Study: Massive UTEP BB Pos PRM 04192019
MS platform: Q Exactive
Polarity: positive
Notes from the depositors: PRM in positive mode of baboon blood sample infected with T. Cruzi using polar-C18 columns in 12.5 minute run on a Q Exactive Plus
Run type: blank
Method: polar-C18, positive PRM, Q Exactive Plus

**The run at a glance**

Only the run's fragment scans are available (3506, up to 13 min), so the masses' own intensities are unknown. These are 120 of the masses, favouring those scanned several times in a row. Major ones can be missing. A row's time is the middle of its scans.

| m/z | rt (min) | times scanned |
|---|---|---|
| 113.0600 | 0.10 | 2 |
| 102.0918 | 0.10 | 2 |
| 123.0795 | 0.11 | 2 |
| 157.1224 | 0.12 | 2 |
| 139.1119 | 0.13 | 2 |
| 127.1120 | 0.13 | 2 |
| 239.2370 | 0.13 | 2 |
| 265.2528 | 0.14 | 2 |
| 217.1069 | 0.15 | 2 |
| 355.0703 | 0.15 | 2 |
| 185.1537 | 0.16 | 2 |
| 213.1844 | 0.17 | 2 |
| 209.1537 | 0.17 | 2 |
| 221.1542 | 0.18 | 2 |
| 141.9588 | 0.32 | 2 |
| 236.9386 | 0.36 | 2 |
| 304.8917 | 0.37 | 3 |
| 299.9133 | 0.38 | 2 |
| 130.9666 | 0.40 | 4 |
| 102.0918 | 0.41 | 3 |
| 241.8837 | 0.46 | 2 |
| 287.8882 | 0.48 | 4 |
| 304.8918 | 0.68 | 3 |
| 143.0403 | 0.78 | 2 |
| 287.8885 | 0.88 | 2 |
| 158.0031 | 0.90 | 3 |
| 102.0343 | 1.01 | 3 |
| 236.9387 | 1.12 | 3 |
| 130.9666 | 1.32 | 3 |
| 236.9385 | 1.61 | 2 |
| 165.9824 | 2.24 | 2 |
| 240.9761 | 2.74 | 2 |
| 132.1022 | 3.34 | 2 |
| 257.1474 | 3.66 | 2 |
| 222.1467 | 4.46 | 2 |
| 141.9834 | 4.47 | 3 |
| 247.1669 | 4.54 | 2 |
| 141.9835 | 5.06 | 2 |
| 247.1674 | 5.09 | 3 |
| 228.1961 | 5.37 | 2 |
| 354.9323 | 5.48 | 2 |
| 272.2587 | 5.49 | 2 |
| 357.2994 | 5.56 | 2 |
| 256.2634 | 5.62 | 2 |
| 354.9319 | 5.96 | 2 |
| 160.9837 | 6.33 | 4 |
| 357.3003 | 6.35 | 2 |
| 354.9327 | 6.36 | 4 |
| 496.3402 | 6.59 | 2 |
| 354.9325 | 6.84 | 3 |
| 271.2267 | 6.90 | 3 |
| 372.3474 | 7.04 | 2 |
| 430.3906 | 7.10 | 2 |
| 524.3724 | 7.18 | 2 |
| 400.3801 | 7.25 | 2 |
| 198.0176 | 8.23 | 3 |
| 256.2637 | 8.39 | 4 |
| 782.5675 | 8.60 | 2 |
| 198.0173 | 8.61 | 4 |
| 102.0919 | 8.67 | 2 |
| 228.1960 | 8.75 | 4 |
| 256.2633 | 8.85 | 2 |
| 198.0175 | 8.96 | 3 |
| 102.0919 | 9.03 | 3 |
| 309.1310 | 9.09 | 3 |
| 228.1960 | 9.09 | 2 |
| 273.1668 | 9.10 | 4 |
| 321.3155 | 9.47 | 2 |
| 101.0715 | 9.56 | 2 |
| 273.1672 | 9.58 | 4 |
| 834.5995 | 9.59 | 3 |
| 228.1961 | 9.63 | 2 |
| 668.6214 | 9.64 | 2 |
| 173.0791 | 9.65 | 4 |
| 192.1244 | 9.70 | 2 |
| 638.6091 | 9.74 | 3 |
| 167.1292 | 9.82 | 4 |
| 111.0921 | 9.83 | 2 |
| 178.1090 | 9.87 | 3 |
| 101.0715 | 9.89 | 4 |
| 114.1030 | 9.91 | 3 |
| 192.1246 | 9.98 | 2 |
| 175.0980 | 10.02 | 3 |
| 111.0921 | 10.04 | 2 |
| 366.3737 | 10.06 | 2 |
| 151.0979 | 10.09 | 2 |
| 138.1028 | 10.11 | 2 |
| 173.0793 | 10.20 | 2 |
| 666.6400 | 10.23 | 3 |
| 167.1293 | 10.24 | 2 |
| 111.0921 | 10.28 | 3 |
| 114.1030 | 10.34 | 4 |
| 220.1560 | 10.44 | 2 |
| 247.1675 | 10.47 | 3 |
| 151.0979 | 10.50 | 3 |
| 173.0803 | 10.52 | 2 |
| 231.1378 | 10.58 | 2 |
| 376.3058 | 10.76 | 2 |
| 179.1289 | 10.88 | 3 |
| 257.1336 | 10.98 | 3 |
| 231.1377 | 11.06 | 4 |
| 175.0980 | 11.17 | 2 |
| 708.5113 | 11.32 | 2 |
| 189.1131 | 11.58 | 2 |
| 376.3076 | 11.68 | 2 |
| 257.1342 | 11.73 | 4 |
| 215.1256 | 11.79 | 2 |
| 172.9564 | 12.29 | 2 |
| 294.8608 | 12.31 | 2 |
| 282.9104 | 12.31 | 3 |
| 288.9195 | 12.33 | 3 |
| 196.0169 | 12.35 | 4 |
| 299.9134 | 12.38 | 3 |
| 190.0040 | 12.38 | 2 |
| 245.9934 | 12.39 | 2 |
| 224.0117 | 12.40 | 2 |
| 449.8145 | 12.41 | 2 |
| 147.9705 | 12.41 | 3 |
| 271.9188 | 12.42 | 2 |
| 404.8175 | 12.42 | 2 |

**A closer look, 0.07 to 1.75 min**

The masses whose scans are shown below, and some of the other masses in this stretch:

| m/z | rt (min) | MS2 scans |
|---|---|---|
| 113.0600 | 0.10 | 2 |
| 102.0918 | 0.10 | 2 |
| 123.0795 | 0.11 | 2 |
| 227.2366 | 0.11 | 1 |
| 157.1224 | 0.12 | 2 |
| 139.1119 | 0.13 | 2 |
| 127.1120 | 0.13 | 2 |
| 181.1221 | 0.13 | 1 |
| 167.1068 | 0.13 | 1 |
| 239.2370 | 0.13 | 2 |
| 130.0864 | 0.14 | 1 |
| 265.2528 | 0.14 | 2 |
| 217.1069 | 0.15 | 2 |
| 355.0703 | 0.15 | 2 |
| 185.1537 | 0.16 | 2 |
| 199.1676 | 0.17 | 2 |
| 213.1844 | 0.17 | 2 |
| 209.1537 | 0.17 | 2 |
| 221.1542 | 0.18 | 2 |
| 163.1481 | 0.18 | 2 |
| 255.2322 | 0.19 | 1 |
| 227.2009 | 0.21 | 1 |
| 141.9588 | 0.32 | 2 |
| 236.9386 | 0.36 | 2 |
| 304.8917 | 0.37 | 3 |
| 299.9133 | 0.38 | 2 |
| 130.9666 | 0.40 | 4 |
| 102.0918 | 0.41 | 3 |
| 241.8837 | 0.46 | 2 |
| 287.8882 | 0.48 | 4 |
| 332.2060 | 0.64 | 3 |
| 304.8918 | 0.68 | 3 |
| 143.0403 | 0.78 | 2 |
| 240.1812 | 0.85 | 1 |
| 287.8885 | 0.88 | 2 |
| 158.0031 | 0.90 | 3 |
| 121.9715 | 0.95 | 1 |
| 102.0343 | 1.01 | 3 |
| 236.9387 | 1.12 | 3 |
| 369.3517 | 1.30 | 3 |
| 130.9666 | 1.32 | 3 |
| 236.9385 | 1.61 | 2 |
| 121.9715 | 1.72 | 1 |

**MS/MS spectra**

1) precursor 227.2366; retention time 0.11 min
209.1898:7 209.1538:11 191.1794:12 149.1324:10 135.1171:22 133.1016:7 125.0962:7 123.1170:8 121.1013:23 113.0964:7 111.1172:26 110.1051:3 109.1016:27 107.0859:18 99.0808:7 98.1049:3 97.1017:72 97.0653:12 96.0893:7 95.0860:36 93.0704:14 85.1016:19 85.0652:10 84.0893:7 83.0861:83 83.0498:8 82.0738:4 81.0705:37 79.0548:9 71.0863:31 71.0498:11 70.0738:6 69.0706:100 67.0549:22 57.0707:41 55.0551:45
Ion C15H31O+, likely [M+H]+ of C15H30O; structure open. Estimated probability 0.95.
Fragment ions:
123.1170: C9H15+
113.0964: C7H13O+ (loss of C8H18)
111.1172: C8H15+ (loss of C7H16O)
109.1016: C8H13+
99.0808: C6H11O+ (loss of C9H20)
97.1017: C7H13+ (loss of C8H18O)
95.0860: C7H11+
85.1016: C6H13+ (loss of C9H18O)
85.0652: C5H9O+ (loss of C10H22)
83.0861: C6H11+ (loss of C9H20O)
81.0705: C6H9+
71.0863: C5H11+ (loss of C10H20O)
71.0498: C4H7O+ (loss of C11H24)
69.0706: C5H9+ (loss of C10H22O)
67.0549: C5H7+
57.0707: C4H9+ (loss of C11H22O)
55.0551: C4H7+ (loss of C11H24O)

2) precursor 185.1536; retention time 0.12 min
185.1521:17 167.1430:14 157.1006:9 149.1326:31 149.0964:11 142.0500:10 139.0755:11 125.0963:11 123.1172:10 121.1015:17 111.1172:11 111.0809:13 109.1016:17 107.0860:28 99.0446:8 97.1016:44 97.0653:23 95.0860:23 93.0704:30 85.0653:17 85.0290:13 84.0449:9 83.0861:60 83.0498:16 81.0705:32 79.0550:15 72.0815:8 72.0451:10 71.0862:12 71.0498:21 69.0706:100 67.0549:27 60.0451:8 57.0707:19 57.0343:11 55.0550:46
Ion formula C11H21O2+; adduct and structure open. Estimated probability 1.00.
Fragment ions:
167.1430: C11H19O+ (loss of H2O)
149.1326: C11H17+ (loss of 2 H2O)
125.0963: C8H13O+ (loss of C3H8O)
123.1172: C9H15+ (loss of C2H6O2)
121.1015: C9H13+
111.1172: C8H15+ (loss of C3H6O2)
111.0809: C7H11O+ (loss of C4H10O)
109.1016: C8H13+ (loss of C3H8O2)
107.0860: C8H11+
99.0446: C5H7O2+ (loss of C6H14)
97.1016: C7H13+ (loss of C4H8O2)
97.0653: C6H9O+ (loss of C5H12O)
95.0860: C7H11+ (loss of C4H10O2)
93.0704: C7H9+
85.0653: C5H9O+ (loss of C6H12O)
85.0290: C4H5O2+ (loss of C7H16)
83.0861: C6H11+ (loss of C5H10O2)
83.0498: C5H7O+ (loss of C6H14O)
81.0705: C6H9+ (loss of C5H12O2)
79.0550: C6H7+
71.0862: C5H11+ (loss of C6H10O2)
71.0498: C4H7O+ (loss of C7H14O)
69.0706: C5H9+ (loss of C6H12O2)
67.0549: C5H7+ (loss of C6H14O2)
57.0707: C4H9+ (loss of C7H12O2)
57.0343: C3H5O+ (loss of C8H16O)
55.0550: C4H7+ (loss of C7H14O2)

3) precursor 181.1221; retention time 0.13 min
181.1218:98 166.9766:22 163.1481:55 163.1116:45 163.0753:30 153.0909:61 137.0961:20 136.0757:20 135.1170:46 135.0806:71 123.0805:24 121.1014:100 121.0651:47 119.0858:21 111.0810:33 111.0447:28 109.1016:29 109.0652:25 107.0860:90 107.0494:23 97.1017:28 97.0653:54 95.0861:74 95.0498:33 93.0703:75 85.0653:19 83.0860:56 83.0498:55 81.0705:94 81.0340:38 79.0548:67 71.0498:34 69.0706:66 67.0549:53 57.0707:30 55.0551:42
Ion formula C11H17O2+; adduct and structure open. Estimated probability 1.00.
Fragment ions:
181.1218: C11H17O2+ (precursor)
163.1116: C11H15O+ (loss of H2O)
153.0909: C9H13O2+ (loss of C2H4)
137.0961: C9H13O+ (loss of C2H4O)
135.1170: C10H15+ (loss of CH2O2)
135.0806: C9H11O+ (loss of C2H6O)
123.0805: C8H11O+ (loss of C3H6O)
121.1014: C9H13+ (loss of C2H4O2)
121.0651: C8H9O+ (loss of C3H8O)
119.0858: C9H11+ (loss of C2H6O2)
111.0810: C7H11O+ (loss of C4H6O)
111.0447: C6H7O2+ (loss of C5H10)
109.1016: C8H13+ (loss of C3H4O2)
109.0652: C7H9O+ (loss of C4H8O)
107.0860: C8H11+ (loss of C3H6O2)
107.0494: C7H7O+ (loss of C4H10O)
97.1017: C7H13+ (loss of C4H4O2)
97.0653: C6H9O+ (loss of C5H8O)
95.0861: C7H11+ (loss of C4H6O2)
95.0498: C6H7O+ (loss of C5H10O)
93.0703: C7H9+ (loss of C4H8O2)
85.0653: C5H9O+ (loss of C6H8O)
83.0860: C6H11+ (loss of C5H6O2)
83.0498: C5H7O+ (loss of C6H10O)
81.0705: C6H9+ (loss of C5H8O2)
81.0340: C5H5O+ (loss of C6H12O)
79.0548: C6H7+ (loss of C5H10O2)
71.0498: C4H7O+ (loss of C7H10O)
69.0706: C5H9+ (loss of C6H8O2)
67.0549: C5H7+ (loss of C6H10O2)
57.0707: C4H9+ (loss of C7H8O2)
55.0551: C4H7+ (loss of C7H10O2)

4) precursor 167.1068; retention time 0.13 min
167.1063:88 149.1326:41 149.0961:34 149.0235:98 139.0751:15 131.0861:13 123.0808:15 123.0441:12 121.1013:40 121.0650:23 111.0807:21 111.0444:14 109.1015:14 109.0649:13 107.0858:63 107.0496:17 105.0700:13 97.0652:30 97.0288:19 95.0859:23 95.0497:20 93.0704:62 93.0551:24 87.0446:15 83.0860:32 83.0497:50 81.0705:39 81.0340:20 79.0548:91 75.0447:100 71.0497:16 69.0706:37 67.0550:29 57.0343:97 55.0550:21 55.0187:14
Ion formula C10H15O2+; adduct and structure open. Estimated probability 0.98.
Fragment ions:
167.1063: C10H15O2+ (precursor)
149.0961: C10H13O+ (loss of H2O)
139.0751: C8H11O2+ (loss of C2H4)
131.0861: C10H11+ (loss of 2 H2O)
123.0808: C8H11O+ (loss of C2H4O)
123.0441: C7H7O2+ (loss of C3H8)
121.1013: C9H13+ (loss of CH2O2)
121.0650: C8H9O+ (loss of C2H6O)
111.0807: C7H11O+ (loss of C3H4O)
111.0444: C6H7O2+ (loss of C4H8)
109.1015: C8H13+ (loss of C2H2O2)
109.0649: C7H9O+ (loss of C3H6O)
107.0858: C8H11+ (loss of C2H4O2)
107.0496: C7H7O+ (loss of C3H8O)
105.0700: C8H9+ (loss of C2H6O2)
97.0652: C6H9O+ (loss of C4H6O)
97.0288: C5H5O2+ (loss of C5H10)
95.0859: C7H11+ (loss of C3H4O2)
95.0497: C6H7O+ (loss of C4H8O)
93.0704: C7H9+ (loss of C3H6O2)
87.0446: C4H7O2+ (loss of C6H8)
83.0860: C6H11+ (loss of C4H4O2)
83.0497: C5H7O+ (loss of C5H8O)
81.0705: C6H9+ (loss of C4H6O2)
81.0340: C5H5O+ (loss of C5H10O)
79.0548: C6H7+ (loss of C4H8O2)
75.0447: C3H7O2+ (loss of C7H8)
71.0497: C4H7O+ (loss of C6H8O)
69.0706: C5H9+ (loss of C5H6O2)
67.0550: C5H7+ (loss of C5H8O2)
57.0343: C3H5O+ (loss of C7H10O)
55.0550: C4H7+ (loss of C6H8O2)
55.0187: C3H3O+ (loss of C7H12O)

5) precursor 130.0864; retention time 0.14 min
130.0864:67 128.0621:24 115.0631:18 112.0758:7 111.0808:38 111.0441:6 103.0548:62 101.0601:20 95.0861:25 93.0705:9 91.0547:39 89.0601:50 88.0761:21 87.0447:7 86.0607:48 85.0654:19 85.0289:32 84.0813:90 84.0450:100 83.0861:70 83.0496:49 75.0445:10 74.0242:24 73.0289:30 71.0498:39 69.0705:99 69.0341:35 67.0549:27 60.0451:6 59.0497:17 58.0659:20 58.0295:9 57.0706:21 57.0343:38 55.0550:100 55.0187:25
Ion formula C6H12NO2+; adduct and structure open. Estimated probability 1.00.
Fragment ions:
130.0864: C6H12NO2+ (precursor)
112.0758: C6H10NO+ (loss of H2O)
101.0601: C5H9O2+ (loss of CH3N)
89.0601: C4H9O2+ (loss of C2H3N)
88.0761: C4H10NO+ (loss of C2H2O)
87.0447: C4H7O2+ (loss of C2H5N)
86.0607: C4H8NO+ (loss of C2H4O)
85.0654: C5H9O+ (loss of CH3NO)
85.0289: C4H5O2+ (loss of C2H7N)
84.0813: C5H10N+ (loss of CH2O2)
84.0450: C4H6NO+ (loss of C2H6O)
83.0496: C5H7O+ (loss of CH5NO)
75.0445: C3H7O2+ (loss of C3H5N)
74.0242: C2H4NO2+ (loss of C4H8)
73.0289: C3H5O2+ (loss of C3H7N)
71.0498: C4H7O+ (loss of C2H5NO)
69.0705: C5H9+ (loss of CH3NO2)
69.0341: C4H5O+ (loss of C2H7NO)
67.0549: C5H7+ (loss of CH5NO2)
60.0451: C2H6NO+ (loss of C4H6O)
59.0497: C3H7O+ (loss of C3H5NO)
58.0659: C3H8N+ (loss of C3H4O2)
58.0295: C2H4NO+ (loss of C4H8O)
57.0706: C4H9+ (loss of C2H3NO2)
57.0343: C3H5O+ (loss of C3H7NO)
55.0550: C4H7+ (loss of C2H5NO2)
55.0187: C3H3O+ (loss of C3H9NO)

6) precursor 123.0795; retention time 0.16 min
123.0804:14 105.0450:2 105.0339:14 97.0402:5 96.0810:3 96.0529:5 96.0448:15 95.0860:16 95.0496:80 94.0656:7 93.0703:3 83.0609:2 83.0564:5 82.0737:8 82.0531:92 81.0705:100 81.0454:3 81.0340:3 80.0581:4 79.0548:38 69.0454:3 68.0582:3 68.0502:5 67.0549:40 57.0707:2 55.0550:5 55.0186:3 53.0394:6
Ion formula C8H11O+; adduct and structure open. Estimated probability 0.92.
Fragment ions:
123.0804: C8H11O+ (precursor)
95.0860: C7H11+ (loss of CO)
95.0496: C6H7O+ (loss of C2H4)
81.0705: C6H9+ (loss of C2H2O)
79.0548: C6H7+ (loss of C2H4O)
67.0549: C5H7+ (loss of C3H4O)
55.0550: C4H7+ (loss of C4H4O)
53.0394: C4H5+ (loss of C4H6O)

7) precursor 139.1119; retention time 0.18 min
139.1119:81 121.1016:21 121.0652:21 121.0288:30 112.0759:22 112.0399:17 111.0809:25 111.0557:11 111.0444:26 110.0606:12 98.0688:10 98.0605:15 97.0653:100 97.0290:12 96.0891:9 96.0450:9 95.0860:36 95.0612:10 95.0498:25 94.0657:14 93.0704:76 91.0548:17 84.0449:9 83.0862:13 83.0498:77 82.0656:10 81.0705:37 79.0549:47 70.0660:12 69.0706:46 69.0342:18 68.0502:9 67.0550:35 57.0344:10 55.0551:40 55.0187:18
Precursor ion composition C9H15O+; no structure assigned.
Fragment ions:
139.1119: C9H15O+ (precursor)
121.1016: C9H13+ (loss of H2O)
111.0809: C7H11O+ (loss of C2H4)
97.0653: C6H9O+ (loss of C3H6)
95.0860: C7H11+ (loss of C2H4O)
95.0498: C6H7O+ (loss of C3H8)
93.0704: C7H9+ (loss of C2H6O)
91.0548: C7H7+
83.0862: C6H11+ (loss of C3H4O)
83.0498: C5H7O+ (loss of C4H8)
81.0705: C6H9+ (loss of C3H6O)
79.0549: C6H7+ (loss of C3H8O)
69.0706: C5H9+ (loss of C4H6O)
69.0342: C4H5O+ (loss of C5H10)
67.0550: C5H7+ (loss of C4H8O)
57.0344: C3H5O+ (loss of C6H10)
55.0551: C4H7+ (loss of C5H8O)
55.0187: C3H3O+ (loss of C6H12)

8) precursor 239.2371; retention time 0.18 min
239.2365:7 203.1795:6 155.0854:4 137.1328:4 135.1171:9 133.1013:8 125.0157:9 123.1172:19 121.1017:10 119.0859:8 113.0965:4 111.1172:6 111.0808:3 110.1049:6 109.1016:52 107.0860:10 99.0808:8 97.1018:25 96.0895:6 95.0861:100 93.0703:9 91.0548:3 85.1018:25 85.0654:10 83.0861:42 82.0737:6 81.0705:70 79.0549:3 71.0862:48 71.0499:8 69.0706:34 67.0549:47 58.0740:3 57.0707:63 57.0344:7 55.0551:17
Ion formula C16H31O+; adduct and structure open. Estimated probability 1.00.
Fragment ions:
239.2365: C16H31O+ (precursor)
123.1172: C9H15+ (loss of C7H16O)
121.1017: C9H13+
111.1172: C8H15+ (loss of C8H16O)
109.1016: C8H13+ (loss of C8H18O)
107.0860: C8H11+
99.0808: C6H11O+ (loss of C10H20)
97.1018: C7H13+ (loss of C9H18O)
95.0861: C7H11+ (loss of C9H20O)
93.0703: C7H9+
85.1018: C6H13+ (loss of C10H18O)
85.0654: C5H9O+ (loss of C11H22)
83.0861: C6H11+ (loss of C10H20O)
81.0705: C6H9+ (loss of C10H22O)
71.0862: C5H11+ (loss of C11H20O)
71.0499: C4H7O+ (loss of C12H24)
69.0706: C5H9+ (loss of C11H22O)
67.0549: C5H7+ (loss of C11H24O)
57.0707: C4H9+ (loss of C12H22O)
57.0344: C3H5O+ (loss of C13H26)
55.0551: C4H7+ (loss of C12H24O)

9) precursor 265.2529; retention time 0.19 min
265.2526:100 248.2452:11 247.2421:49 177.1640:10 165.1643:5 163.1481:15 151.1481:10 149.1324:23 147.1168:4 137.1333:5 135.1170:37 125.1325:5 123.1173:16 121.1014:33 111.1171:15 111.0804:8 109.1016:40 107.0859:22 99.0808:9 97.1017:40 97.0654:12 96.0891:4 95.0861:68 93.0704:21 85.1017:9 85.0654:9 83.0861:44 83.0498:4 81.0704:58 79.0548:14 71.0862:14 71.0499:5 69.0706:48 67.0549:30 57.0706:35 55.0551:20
Ion formula C18H33O+; adduct and structure open. Estimated probability 1.00. Class: Fatty Acyls.
Fragment ions:
265.2526: C18H33O+ (precursor)
247.2421: C18H31+ (loss of H2O)
177.1640: C13H21+ (loss of C5H12O)
165.1643: C12H21+ (loss of C6H12O)
163.1481: C12H19+ (loss of C6H14O)
151.1481: C11H19+ (loss of C7H14O)
149.1324: C11H17+ (loss of C7H16O)
137.1333: C10H17+ (loss of C8H16O)
135.1170: C10H15+ (loss of C8H18O)
125.1325: C9H17+ (loss of C9H16O)
123.1173: C9H15+ (loss of C9H18O)
121.1014: C9H13+ (loss of C9H20O)
111.1171: C8H15+ (loss of C10H18O)
111.0804: C7H11O+ (loss of C11H22)
109.1016: C8H13+ (loss of C10H20O)
107.0859: C8H11+ (loss of C10H22O)
99.0808: C6H11O+ (loss of C12H22)
97.1017: C7H13+ (loss of C11H20O)
97.0654: C6H9O+ (loss of C12H24)
95.0861: C7H11+ (loss of C11H22O)
93.0704: C7H9+ (loss of C11H24O)
85.1017: C6H13+ (loss of C12H20O)
85.0654: C5H9O+ (loss of C13H24)
83.0861: C6H11+ (loss of C12H22O)
83.0498: C5H7O+ (loss of C13H26)
81.0704: C6H9+ (loss of C12H24O)
79.0548: C6H7+ (loss of C12H26O)
71.0862: C5H11+ (loss of C13H22O)
71.0499: C4H7O+ (loss of C14H26)
69.0706: C5H9+ (loss of C13H24O)
67.0549: C5H7+ (loss of C13H26O)
57.0706: C4H9+
55.0551: C4H7+

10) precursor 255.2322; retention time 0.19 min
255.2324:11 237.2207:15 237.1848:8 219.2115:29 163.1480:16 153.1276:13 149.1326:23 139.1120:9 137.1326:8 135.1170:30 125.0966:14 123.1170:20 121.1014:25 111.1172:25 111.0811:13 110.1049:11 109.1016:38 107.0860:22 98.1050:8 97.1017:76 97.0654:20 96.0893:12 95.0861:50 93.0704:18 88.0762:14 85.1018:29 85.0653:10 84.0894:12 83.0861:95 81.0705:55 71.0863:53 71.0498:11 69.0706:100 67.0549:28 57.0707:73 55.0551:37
Ion formula C16H31O2+; adduct and structure open. Estimated probability 1.00.
Fragment ions:
255.2324: C16H31O2+ (precursor)
219.2115: C16H27+ (loss of 2 H2O)
153.1276: C10H17O+ (loss of C6H14O)
139.1120: C9H15O+ (loss of C7H16O)
137.1326: C10H17+ (loss of C6H14O2)
135.1170: C10H15+
125.0966: C8H13O+ (loss of C8H18O)
123.1170: C9H15+ (loss of C7H16O2)
121.1014: C9H13+
111.1172: C8H15+ (loss of C8H16O2)
111.0811: C7H11O+ (loss of C9H20O)
109.1016: C8H13+ (loss of C8H18O2)
107.0860: C8H11+
97.1017: C7H13+ (loss of C9H18O2)
97.0654: C6H9O+ (loss of C10H22O)
95.0861: C7H11+ (loss of C9H20O2)
93.0704: C7H9+
85.1018: C6H13+ (loss of C10H18O2)
85.0653: C5H9O+ (loss of C11H22O)
83.0861: C6H11+ (loss of C10H20O2)
81.0705: C6H9+ (loss of C10H22O2)
71.0863: C5H11+ (loss of C11H20O2)
71.0498: C4H7O+ (loss of C12H24O)
69.0706: C5H9+ (loss of C11H22O2)
67.0549: C5H7+ (loss of C11H24O2)
57.0707: C4H9+ (loss of C12H22O2)
55.0551: C4H7+

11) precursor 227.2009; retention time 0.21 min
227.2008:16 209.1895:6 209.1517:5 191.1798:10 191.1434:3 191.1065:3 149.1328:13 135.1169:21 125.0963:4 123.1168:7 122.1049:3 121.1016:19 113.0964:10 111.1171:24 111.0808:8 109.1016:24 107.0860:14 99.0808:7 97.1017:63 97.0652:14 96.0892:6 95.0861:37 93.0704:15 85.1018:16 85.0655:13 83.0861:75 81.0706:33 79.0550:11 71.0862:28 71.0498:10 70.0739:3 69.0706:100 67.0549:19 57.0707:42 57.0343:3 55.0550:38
Ion formula C14H27O2+; adduct and structure open. Estimated probability 1.00.
Fragment ions:
227.2008: C14H27O2+ (precursor)
191.1798: C14H23+ (loss of 2 H2O)
149.1328: C11H17+
123.1168: C9H15+ (loss of C5H12O2)
121.1016: C9H13+
113.0964: C7H13O+ (loss of C7H14O)
111.1171: C8H15+ (loss of C6H12O2)
111.0808: C7H11O+ (loss of C7H16O)
109.1016: C8H13+ (loss of C6H14O2)
107.0860: C8H11+
99.0808: C6H11O+ (loss of C8H16O)
97.1017: C7H13+ (loss of C7H14O2)
97.0652: C6H9O+ (loss of C8H18O)
95.0861: C7H11+ (loss of C7H16O2)
93.0704: C7H9+
85.1018: C6H13+ (loss of C8H14O2)
85.0655: C5H9O+ (loss of C9H18O)
83.0861: C6H11+ (loss of C8H16O2)
81.0706: C6H9+ (loss of C8H18O2)
79.0550: C6H7+
71.0862: C5H11+ (loss of C9H16O2)
71.0498: C4H7O+ (loss of C10H20O)
69.0706: C5H9+ (loss of C9H18O2)
67.0549: C5H7+ (loss of C9H20O2)
57.0707: C4H9+ (loss of C10H18O2)
55.0550: C4H7+ (loss of C10H20O2)

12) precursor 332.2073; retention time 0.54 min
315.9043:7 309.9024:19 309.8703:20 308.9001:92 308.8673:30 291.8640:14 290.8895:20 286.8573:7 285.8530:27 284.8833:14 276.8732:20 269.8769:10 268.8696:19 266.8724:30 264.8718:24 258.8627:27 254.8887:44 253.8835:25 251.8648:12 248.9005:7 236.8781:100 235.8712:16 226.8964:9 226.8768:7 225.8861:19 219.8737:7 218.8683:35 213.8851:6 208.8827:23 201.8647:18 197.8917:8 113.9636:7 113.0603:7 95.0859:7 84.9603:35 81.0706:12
Low-mass fragments fit 113.0603 C6H9O2+, 95.0859 C7H11+, 81.0706 C6H9+. No formula scored well. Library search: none.

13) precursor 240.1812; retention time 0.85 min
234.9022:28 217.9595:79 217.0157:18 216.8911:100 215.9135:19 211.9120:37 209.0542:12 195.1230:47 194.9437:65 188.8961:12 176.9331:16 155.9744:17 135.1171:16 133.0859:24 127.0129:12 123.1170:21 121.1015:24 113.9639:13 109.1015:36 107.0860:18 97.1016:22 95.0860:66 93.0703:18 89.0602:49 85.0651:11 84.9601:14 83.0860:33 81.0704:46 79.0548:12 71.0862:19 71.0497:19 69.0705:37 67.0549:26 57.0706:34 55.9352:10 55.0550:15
Precursor loses C2H7N to 195.1230. No formula scored well. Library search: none.

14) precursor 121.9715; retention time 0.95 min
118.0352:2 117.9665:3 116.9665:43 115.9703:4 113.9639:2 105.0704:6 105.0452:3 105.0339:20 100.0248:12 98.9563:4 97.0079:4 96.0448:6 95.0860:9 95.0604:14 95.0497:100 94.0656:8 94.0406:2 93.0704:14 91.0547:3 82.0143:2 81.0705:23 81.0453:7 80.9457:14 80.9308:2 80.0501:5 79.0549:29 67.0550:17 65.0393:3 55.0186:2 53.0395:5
No formula scored well. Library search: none.

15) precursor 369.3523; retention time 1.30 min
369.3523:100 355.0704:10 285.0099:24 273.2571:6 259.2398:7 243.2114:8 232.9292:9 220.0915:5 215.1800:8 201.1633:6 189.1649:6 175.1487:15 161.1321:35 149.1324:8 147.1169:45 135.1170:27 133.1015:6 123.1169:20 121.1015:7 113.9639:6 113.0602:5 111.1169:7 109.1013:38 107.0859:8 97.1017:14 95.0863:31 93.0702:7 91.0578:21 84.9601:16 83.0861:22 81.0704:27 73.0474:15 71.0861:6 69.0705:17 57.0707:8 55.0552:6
Tentatively 5-beta-cholestan-3-beta,6-beta-diol, CC(C)CCCC(C)C1CCC2C3CC(O)C4CC(O)CCC4(C)C3CCC12C or a related isomer (C27H48O2, [M+H-2H2O]+). Estimated probability 0.65.
Fragment ions:
369.3523: C27H45+ (precursor)
243.2114: C18H27+ (loss of C9H18)
215.1800: C16H23+ (loss of C11H22)
189.1649: C14H21+ (loss of C13H24)
175.1487: C13H19+ (loss of C14H26)
161.1321: C12H17+
149.1324: C11H17+
147.1169: C11H15+
135.1170: C10H15+
133.1015: C10H13+
123.1169: C9H15+
121.1015: C9H13+
111.1169: C8H15+
109.1013: C8H13+
107.0859: C8H11+
97.1017: C7H13+
95.0863: C7H11+
93.0702: C7H9+
83.0861: C6H11+
81.0704: C6H9+
71.0861: C5H11+
69.0705: C5H9+
57.0707: C4H9+
55.0552: C4H7+

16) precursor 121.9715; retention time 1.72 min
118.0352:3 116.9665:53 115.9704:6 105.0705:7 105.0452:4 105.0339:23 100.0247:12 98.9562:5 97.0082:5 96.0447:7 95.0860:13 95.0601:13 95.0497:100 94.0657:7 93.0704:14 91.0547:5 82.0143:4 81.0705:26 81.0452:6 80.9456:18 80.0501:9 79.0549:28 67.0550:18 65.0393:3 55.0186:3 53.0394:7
No formula scored well. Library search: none.

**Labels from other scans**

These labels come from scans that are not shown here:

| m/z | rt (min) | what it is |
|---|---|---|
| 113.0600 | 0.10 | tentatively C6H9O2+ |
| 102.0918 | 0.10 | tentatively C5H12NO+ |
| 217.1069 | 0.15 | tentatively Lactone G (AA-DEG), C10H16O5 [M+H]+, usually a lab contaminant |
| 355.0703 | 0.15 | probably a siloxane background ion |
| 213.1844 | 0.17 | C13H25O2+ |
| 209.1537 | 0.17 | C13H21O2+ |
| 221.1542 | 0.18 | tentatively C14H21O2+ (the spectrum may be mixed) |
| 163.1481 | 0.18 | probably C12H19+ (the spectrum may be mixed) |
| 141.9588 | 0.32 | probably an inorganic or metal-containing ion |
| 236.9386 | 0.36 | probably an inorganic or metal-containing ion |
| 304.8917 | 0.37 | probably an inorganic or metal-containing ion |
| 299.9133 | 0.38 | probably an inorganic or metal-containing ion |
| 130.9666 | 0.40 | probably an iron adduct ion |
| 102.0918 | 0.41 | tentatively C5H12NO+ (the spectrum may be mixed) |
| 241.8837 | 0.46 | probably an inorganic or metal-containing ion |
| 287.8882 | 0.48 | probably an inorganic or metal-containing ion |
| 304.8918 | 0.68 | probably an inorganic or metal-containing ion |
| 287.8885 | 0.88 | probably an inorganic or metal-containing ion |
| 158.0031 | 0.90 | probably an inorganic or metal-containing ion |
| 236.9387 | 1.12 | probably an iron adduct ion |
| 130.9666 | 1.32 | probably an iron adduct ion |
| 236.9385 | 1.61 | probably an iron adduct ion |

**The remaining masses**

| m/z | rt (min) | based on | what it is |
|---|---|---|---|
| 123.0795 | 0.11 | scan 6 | C8H11O+ |
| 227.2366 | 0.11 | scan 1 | probably C15H30O [M+H]+ |
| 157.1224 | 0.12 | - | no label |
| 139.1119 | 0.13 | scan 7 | C9H15O+ |
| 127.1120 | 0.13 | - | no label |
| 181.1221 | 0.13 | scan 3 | C11H17O2+ |
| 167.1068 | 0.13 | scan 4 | C10H15O2+ |
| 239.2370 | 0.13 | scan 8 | C16H31O+ |
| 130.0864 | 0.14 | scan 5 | C6H12NO2+ |
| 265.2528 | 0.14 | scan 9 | C18H33O+ |
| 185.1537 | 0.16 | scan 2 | C11H21O2+ |
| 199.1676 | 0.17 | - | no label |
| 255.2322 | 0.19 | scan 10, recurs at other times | C16H31O2+ (perhaps background, or a peak's tail) |
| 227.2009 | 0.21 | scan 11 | C14H27O2+ |
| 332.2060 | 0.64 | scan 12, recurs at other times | no label (perhaps background, or a peak's tail) |
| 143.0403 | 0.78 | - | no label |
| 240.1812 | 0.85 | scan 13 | no label |
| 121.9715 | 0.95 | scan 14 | no label |
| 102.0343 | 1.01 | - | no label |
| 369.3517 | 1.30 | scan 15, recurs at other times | tentatively 5-beta-cholestan-3-beta,6-beta-diol or an isomer, C27H48O2 [M+H-2H2O]+ (perhaps background, or a peak's tail) |
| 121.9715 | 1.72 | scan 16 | no label |